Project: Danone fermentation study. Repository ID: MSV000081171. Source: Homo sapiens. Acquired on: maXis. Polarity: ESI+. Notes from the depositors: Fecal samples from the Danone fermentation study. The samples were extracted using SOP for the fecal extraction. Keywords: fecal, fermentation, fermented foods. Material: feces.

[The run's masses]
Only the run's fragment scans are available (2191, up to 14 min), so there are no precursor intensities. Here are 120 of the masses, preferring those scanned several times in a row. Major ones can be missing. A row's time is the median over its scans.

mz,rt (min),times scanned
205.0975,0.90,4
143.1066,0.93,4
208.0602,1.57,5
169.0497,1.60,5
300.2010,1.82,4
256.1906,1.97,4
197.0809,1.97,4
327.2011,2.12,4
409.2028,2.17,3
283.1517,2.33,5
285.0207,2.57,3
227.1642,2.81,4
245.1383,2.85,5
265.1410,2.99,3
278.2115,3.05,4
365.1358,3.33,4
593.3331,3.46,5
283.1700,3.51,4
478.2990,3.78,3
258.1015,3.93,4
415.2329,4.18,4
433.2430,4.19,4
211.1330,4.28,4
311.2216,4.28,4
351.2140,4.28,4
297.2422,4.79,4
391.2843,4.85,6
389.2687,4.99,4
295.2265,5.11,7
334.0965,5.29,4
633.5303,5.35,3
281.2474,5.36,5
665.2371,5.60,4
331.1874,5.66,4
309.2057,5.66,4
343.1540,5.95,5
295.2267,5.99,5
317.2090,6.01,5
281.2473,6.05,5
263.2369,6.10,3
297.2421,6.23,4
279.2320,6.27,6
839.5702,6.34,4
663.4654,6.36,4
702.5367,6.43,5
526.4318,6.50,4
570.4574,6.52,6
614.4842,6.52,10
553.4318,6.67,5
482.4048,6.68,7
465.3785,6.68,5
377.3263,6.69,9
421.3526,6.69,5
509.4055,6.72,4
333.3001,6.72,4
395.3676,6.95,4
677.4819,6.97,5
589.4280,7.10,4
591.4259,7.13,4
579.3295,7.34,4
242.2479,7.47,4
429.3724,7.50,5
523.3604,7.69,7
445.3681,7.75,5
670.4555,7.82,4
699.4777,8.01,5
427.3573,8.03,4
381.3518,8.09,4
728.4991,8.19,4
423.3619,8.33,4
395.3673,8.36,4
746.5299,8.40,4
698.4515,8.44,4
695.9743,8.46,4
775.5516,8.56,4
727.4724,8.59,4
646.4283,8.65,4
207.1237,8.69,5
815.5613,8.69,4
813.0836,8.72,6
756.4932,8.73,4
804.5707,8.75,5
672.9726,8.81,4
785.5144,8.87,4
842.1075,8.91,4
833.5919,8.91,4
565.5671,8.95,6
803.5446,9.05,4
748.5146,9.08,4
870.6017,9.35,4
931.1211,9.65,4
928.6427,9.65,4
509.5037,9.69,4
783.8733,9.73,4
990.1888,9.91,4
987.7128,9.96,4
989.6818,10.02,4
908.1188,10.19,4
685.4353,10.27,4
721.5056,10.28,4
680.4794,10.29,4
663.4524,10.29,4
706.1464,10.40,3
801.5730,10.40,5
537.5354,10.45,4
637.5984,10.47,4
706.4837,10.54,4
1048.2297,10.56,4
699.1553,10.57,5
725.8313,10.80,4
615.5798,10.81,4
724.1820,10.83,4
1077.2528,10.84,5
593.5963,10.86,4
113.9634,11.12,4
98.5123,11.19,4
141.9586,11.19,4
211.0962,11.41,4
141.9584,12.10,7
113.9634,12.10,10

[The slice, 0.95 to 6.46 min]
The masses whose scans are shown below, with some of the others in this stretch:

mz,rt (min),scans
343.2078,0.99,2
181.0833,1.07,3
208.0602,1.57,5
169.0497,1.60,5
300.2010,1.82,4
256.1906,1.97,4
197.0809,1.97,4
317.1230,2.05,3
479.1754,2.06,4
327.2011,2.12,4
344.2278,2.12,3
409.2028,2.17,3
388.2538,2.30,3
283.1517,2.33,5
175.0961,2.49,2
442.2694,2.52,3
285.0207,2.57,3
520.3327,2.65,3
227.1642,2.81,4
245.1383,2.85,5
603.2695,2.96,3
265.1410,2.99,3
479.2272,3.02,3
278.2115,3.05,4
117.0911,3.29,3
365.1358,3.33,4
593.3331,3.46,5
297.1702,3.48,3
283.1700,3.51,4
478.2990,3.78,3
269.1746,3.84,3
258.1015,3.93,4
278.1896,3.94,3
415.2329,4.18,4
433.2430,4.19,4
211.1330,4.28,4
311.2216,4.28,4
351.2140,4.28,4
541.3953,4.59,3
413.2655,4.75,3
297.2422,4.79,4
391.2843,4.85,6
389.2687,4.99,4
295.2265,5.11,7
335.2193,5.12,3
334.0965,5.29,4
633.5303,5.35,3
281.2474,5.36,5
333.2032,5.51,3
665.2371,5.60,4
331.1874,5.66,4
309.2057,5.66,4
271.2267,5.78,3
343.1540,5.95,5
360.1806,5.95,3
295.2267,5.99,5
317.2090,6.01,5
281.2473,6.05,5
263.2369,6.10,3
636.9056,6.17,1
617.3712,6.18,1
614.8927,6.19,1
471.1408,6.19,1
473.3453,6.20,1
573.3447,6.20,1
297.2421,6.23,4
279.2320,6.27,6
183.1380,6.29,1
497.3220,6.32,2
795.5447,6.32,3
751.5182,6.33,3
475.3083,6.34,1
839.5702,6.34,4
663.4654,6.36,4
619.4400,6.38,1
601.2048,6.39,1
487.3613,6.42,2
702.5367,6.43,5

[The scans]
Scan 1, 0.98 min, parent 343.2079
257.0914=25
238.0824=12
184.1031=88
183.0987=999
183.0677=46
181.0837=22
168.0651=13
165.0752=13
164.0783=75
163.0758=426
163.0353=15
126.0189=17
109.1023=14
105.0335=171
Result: Fragment formulas: 183.0987 C8H16NaO3+, 163.0758 C10H11O2+, 105.0335 C7H5O+. Ion formula C16H32NaO6+; adduct and structure open. Confidence 0.97.

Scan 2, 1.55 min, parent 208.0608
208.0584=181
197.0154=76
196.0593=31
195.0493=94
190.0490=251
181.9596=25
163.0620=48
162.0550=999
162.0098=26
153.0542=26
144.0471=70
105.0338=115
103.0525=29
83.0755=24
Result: Peaks explained: 190.0490 C10H8NO3+, 162.0550 C9H8NO2+, 105.0338 C7H5O+. Ion C10H10NO4+, likely [M+H]+ of C10H9NO4; structure open. Confidence 0.94.
Chance of each structure for C10H9NO4 [M+H]+:
- 2-(6-hydroxy-2-oxo-1,3-dihydroindol-3-yl)acetic acid, O=C(O)CC1C(=O)Nc2cc(O)ccc21 8%
- 2-(7-hydroxy-2-oxo-1,3-dihydroindol-3-yl)acetic acid, O=C(O)CC1C(=O)Nc2c(O)cccc21 7%
- 2-(5-hydroxy-2-oxo-1,3-dihydroindol-3-yl)acetic acid, O=C(O)CC1C(=O)Nc2ccc(O)cc21 (in silico) 5%
- none of these 80%

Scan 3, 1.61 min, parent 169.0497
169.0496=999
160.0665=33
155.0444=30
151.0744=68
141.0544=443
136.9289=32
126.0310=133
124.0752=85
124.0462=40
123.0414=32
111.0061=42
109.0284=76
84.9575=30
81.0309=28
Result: Assigned ions: 141.0544 C7H9O3+, 109.0284 C6H5O2+. Ion C8H9O4+, likely [M+H]+ of C8H8O4; structure open. Confidence 0.98.
Chance of each structure for C8H8O4 [M+H]+:
- 2,6-Dimethoxyquinone, COC1=CC(=O)C=C(OC)C1=O 22%
- 3-methoxy-6-methylcyclohex-5-ene-1,2,4-trione, COC1C(=O)C=C(C)C(=O)C1=O 6%
- none of these 72%

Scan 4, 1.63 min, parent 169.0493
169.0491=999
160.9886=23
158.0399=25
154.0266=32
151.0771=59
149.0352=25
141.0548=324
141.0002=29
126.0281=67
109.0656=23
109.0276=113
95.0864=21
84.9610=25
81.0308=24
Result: Ion C8H9O4+, likely [M+H]+ of C8H8O4; structure open. Confidence 0.91.
Chance of each structure for C8H8O4 [M+H]+:
- 2,6-Dimethoxyquinone, COC1=CC(=O)C=C(OC)C1=O 19%
- 3-methoxy-6-methylcyclohex-5-ene-1,2,4-trione, COC1C(=O)C=C(C)C(=O)C1=O 9%
- (2-hydroxy-4-methoxyphenyl) formate, COc1ccc(OC=O)c(O)c1 9%
- none of these 63%

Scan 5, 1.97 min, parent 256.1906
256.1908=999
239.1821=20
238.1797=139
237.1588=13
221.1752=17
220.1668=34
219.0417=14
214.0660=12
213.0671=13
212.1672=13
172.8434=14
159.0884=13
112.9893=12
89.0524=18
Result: Ion formula C14H26NO3+; adduct and structure open. Confidence 0.94.

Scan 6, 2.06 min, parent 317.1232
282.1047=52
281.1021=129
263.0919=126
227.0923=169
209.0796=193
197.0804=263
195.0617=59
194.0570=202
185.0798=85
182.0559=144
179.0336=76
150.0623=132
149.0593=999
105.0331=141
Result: Peaks explained: 281.1021 C14H17O6+, 197.0804 C10H13O4+, 149.0593 C9H9O2+, 105.0331 C7H5O+. Ion formula C14H21O8+; adduct and structure open. May be an in-source fragment. Confidence 0.98.

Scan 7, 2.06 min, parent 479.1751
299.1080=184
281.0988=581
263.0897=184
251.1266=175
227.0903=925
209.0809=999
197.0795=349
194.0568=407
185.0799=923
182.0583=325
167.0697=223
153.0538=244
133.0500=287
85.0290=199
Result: Assigned ions: 227.0903 C11H15O5+, 209.0809 C11H13O4+, 185.0799 C9H13O4+. C20H30O13, [M+H]+: Kelampayoside A or an isomer (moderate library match). COc1cc(OC2OC(COC3OCC(O)(CO)C3O)C(O)C(O)C2O)cc(OC)c1OC The spectrum does not separate it from 2-[(3,4,5-trihydroxyoxan-2-yl)oxymethyl]-6-(3,4,5-trimethoxyphenoxy)oxane-3,4,5-triol (COc1cc(OC2OC(COC3OCC(O)C(O)C3O)C(O)C(O)C2O)cc(OC)c1OC).

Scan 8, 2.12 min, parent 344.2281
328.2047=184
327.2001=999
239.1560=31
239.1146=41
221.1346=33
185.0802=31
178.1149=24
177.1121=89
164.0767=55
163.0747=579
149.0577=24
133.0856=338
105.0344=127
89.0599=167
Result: Assigned ions: 327.2001 C14H31O8+, 177.1121 C8H17O4+, 163.0747 C10H11O2+, 133.0856 C6H13O3+, 105.0344 C7H5O+, 89.0599 C4H9O2+. [M+NH4]+ of C14H30O8: heptaethylene glycol, OCCOCCOCCOCCOCCOCCOCCO. Confidence 0.91. Class: Organooxygen compounds.
Chance of each structure for C14H30O8 [M+NH4]+:
- heptaethylene glycol, OCCOCCOCCOCCOCCOCCOCCO 91%
- none of these 9%

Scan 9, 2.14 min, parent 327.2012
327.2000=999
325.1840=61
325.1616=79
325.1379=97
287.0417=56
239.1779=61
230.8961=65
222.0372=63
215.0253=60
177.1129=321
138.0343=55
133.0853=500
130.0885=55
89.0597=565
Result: Appears at about the same time as scan 8, and the two masses fit one molecule, C14H30O8, as [M+NH4]+ there and [M+H]+ here. Fragments: 177.1129 C8H17O4+, 133.0853 C6H13O3+, 89.0597 C4H9O2+. [M+H]+ of C14H30O8: heptaethylene glycol, OCCOCCOCCOCCOCCOCCOCCO. Confidence 0.91. Class: Organooxygen compounds.
Chance of each structure for C14H30O8 [M+H]+:
- heptaethylene glycol, OCCOCCOCCOCCOCCOCCOCCO 91%
- none of these 9%

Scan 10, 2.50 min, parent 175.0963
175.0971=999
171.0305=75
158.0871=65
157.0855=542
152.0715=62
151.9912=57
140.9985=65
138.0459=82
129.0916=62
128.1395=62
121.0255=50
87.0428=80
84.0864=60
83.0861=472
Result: Fragments: 157.0855 C8H13O3+, 83.0861 C6H11+. Ion C8H15O4+, likely [M+H]+ of C8H14O4; structure open. Confidence 0.93.
Chance of each structure for C8H14O4 [M+H]+:
- Suberic acid, O=C(O)CCCCCCC(=O)O 15%
- 5-formyloxyhexyl formate, CC(CCCCOC=O)OC=O 3%
- none of these 82%

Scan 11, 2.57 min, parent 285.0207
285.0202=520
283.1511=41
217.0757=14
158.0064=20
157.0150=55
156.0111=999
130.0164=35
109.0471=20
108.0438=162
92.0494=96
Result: Assigned product ions: 156.0111 C6H6NO2S+, 108.0438 C6H6NO+, 92.0494 C6H6N+. [M+H]+ of C10H9ClN4O2S: Sulfachloropyridazine, Nc1ccc(S(=O)(=O)Nc2ccc(Cl)nn2)cc1. Confidence 0.91. Class: Benzene and substituted derivatives.
Chance of each structure for C10H9ClN4O2S [M+H]+:
- Sulfachloropyridazine, Nc1ccc(S(=O)(=O)Nc2ccc(Cl)nn2)cc1 91%
- Sulfaclozine, Nc1ccc(S(=O)(=O)Nc2cncc(Cl)n2)cc1 4%
- none of these 5%

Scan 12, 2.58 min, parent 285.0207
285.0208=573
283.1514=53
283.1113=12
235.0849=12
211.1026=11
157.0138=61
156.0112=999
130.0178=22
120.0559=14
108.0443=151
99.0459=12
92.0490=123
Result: Assigned ions: 156.0112 C6H6NO2S+, 108.0443 C6H6NO+, 92.0490 C6H6N+. [M+H]+ of C10H9ClN4O2S: Sulfachloropyridazine, Nc1ccc(S(=O)(=O)Nc2ccc(Cl)nn2)cc1. Confidence 0.91. Class: Benzene and substituted derivatives.
Chance of each structure for C10H9ClN4O2S [M+H]+:
- Sulfachloropyridazine, Nc1ccc(S(=O)(=O)Nc2ccc(Cl)nn2)cc1 91%
- Sulfaclozine, Nc1ccc(S(=O)(=O)Nc2cncc(Cl)n2)cc1 4%
- none of these 5%

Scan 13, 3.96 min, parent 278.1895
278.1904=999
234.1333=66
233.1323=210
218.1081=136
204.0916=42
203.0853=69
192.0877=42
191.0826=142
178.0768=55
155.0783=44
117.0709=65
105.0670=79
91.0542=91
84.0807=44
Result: Precursor loses C2H7N to 233.1323. Ion formula C20H24N+; adduct and structure open. This scan alone may not settle the call.

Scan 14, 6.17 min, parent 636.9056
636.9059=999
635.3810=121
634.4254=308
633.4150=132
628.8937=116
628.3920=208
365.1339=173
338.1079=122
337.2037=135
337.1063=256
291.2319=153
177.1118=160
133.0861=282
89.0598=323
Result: By mass alone: 133.0861 C6H13O3+, 89.0598 C4H9O2+. Possible markers: 133.0861 (polyethylene glycol unit), 89.0598 (polyethylene glycol unit).

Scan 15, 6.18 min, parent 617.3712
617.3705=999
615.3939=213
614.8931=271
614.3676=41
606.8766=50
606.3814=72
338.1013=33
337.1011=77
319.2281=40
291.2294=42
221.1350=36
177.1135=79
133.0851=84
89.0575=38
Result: No annotation.

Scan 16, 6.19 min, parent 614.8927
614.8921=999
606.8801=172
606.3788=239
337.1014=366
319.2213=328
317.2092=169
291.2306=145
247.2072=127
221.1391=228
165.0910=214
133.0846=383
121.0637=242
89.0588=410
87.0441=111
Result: By mass alone: 87.0441 C4H7O2+.

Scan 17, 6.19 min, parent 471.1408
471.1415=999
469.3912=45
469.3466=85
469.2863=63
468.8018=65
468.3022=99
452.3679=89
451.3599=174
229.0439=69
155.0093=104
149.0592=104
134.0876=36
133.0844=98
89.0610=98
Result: Not annotated.

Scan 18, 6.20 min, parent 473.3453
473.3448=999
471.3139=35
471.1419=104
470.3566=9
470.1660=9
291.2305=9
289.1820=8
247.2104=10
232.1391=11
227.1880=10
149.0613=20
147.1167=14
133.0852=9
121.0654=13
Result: By mass alone: 147.1167 C11H15+, 121.0654 C8H9O+.

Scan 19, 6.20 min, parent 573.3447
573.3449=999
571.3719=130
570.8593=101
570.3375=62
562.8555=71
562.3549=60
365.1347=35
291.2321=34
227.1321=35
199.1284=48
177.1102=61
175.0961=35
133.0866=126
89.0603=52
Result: By mass alone: 89.0603 C4H9O2+. Possible markers: 89.0603 (polyethylene glycol unit).

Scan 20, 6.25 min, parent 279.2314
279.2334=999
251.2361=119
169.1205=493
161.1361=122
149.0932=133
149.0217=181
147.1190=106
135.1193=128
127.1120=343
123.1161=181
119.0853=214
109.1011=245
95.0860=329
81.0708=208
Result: Precursor loses CO to 251.2361. By mass alone: 127.1120 C8H15O+, 123.1161 C9H15+, 119.0853 C9H11+, 109.1011 C8H13+, 95.0860 C7H11+.

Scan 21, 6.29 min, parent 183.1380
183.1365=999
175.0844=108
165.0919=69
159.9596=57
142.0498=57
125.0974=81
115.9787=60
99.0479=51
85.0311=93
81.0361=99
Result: Ion formula C11H19O2+; adduct and structure open. This scan alone may not settle the call.

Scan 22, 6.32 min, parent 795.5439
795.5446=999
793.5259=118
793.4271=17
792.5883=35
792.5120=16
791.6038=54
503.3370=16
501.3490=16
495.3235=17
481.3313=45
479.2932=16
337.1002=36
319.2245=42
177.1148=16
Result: Best ion formula, uncertain: C39H80NaO14+. This ion alone may not settle the call.

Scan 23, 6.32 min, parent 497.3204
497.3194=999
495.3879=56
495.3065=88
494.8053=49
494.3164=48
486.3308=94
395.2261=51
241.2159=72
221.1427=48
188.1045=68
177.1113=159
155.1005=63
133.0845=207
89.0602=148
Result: By mass alone: 89.0602 C4H9O2+. Possible markers: 89.0602 (polyethylene glycol unit).

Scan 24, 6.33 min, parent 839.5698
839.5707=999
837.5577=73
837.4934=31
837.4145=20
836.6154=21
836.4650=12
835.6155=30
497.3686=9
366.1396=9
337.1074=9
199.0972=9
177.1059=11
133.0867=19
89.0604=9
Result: Best ion formula, uncertain: C41H84NaO15+. This ion alone may not settle the call.

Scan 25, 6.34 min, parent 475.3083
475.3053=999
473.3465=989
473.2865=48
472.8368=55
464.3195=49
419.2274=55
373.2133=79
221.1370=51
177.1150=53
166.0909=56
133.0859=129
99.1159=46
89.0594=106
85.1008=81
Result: By mass alone: 133.0859 C6H13O3+, 89.0594 C4H9O2+, 85.1008 C6H13+.

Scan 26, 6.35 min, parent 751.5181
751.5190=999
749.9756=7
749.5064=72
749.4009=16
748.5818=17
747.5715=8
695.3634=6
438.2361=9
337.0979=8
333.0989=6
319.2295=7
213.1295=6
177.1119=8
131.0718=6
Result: Best ion formula, uncertain: C37H76NaO13+. This ion alone may not settle the call.

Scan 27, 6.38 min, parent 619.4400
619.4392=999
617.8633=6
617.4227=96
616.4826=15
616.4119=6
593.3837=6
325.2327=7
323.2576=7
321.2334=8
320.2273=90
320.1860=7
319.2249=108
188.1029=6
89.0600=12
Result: Best ion formula, uncertain: C31H64NaO10+. This ion alone may not settle the call.

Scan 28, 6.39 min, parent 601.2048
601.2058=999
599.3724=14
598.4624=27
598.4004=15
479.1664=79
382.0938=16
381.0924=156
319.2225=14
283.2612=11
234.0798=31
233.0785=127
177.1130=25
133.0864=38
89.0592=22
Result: Best ion formula, uncertain: C32H34NaO10+. This scan alone may not settle the call. Confidence 0.73.

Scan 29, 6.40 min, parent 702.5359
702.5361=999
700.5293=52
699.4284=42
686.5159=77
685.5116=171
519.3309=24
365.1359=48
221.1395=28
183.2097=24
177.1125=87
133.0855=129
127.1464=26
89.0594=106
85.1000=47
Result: Assigned product ions: 685.5116 C35H73O12+, 183.2097 C13H27+, 177.1125 C8H17O4+, 133.0855 C6H13O3+, 89.0594 C4H9O2+. Ion C35H76NO12+, likely [M+NH4]+ of C35H72O12; structure open. Confidence 0.75. Class: Organooxygen compounds.
Chance of each structure for C35H72O12 [M+NH4]+:
- CCCCCCCCCCCCCOCCOCCOCCOCCOCCOCCOCCOCCOCCOCCOCCO 21%
- CC(C)CCCCCCCCCCOCCOCCOCCOCCOCCOCCOCCOCCOCCOCCOCCO 7%
- none of these 72%

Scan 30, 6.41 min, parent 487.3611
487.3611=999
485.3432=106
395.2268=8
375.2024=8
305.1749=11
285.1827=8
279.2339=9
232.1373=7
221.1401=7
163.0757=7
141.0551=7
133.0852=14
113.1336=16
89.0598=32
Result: Best ion formula, uncertain: C25H52NaO7+. This ion alone may not settle the call.

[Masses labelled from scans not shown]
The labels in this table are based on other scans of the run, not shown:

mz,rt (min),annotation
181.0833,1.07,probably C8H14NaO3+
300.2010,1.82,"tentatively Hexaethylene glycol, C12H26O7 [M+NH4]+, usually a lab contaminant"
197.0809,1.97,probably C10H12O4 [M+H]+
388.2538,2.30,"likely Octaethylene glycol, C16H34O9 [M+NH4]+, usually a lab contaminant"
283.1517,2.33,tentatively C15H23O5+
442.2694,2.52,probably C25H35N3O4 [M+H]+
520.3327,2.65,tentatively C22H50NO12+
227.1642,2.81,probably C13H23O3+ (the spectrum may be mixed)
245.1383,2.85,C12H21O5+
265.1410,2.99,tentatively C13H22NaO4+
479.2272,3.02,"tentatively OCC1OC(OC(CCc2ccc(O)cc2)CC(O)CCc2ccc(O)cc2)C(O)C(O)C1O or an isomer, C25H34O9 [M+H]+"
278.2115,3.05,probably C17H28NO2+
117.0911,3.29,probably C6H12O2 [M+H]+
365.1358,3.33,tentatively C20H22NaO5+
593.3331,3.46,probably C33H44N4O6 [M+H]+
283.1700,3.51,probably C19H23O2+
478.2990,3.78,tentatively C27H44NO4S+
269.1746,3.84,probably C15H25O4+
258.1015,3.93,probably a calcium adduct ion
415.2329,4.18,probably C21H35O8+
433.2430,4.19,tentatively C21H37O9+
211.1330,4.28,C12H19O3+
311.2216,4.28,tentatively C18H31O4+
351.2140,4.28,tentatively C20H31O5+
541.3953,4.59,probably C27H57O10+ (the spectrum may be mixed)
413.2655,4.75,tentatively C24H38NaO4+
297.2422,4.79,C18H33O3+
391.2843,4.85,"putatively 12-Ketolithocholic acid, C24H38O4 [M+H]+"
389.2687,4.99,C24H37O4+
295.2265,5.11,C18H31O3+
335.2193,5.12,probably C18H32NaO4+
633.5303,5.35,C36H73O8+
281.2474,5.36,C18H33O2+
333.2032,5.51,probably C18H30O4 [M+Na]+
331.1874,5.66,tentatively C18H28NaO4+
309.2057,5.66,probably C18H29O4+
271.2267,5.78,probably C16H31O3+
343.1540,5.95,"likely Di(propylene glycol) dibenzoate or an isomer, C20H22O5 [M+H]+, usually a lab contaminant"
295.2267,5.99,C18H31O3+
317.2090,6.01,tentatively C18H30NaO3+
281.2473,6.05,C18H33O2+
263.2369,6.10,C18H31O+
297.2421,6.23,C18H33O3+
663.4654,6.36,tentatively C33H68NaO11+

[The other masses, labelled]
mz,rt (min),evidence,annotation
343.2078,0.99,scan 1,C16H32NaO6+
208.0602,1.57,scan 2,probably C10H9NO4 [M+H]+
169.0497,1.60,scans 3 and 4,probably C8H8O4 [M+H]+
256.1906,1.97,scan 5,C14H26NO3+
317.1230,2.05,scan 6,C14H21O8+
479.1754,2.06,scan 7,"tentatively Kelampayoside A or an isomer, C20H30O13 [M+H]+"
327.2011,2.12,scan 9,"heptaethylene glycol, C14H30O8 [M+H]+, usually a lab contaminant"
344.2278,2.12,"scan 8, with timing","probably [M+NH4]+ of the molecule that gives 327.2011 (heptaethylene glycol), usually a lab contaminant"
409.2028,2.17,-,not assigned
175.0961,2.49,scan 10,probably C8H14O4 [M+H]+
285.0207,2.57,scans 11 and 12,"Sulfachloropyridazine, C10H9ClN4O2S [M+H]+, often an added standard"
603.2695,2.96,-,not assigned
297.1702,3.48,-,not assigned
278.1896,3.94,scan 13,probably C20H24N+
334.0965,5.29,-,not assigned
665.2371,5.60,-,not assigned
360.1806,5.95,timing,"probably [M+NH4]+ of the molecule that gives 343.1540 (likely Di(propylene glycol) dibenzoate or an isomer), usually a lab contaminant"
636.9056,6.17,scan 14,not assigned
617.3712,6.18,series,"likely an ethoxylated polymer, one of a series with steps of C2H4O"
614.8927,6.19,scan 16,not assigned
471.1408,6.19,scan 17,not assigned
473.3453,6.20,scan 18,not assigned
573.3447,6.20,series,"likely an ethoxylated polymer, one of a series with steps of C2H4O"
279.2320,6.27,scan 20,not assigned
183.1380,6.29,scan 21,probably C11H19O2+
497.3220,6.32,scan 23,not assigned
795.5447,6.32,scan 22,tentatively C39H80NaO14+
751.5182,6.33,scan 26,tentatively C37H76NaO13+
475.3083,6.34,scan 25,not assigned
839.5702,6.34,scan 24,tentatively C41H84NaO15+
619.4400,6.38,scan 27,tentatively C31H64NaO10+
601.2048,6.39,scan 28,tentatively C32H34NaO10+
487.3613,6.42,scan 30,tentatively C25H52NaO7+
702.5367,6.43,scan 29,"probably C35H72O12 [M+NH4]+, in a PEG-type series, so probably a contaminant"

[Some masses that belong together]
- At 2.12 min, 2 masses probably come from one molecule, heptaethylene glycol (C14H30O8), usually a lab contaminant: 327.2011 [M+H]+ and 344.2278 [M+NH4]+.
- At 5.95 min, 2 masses probably come from one molecule, likely Di(propylene glycol) dibenzoate or an isomer (C20H22O5), usually a lab contaminant: 343.1540 [M+H]+ and 360.1806 [M+NH4]+.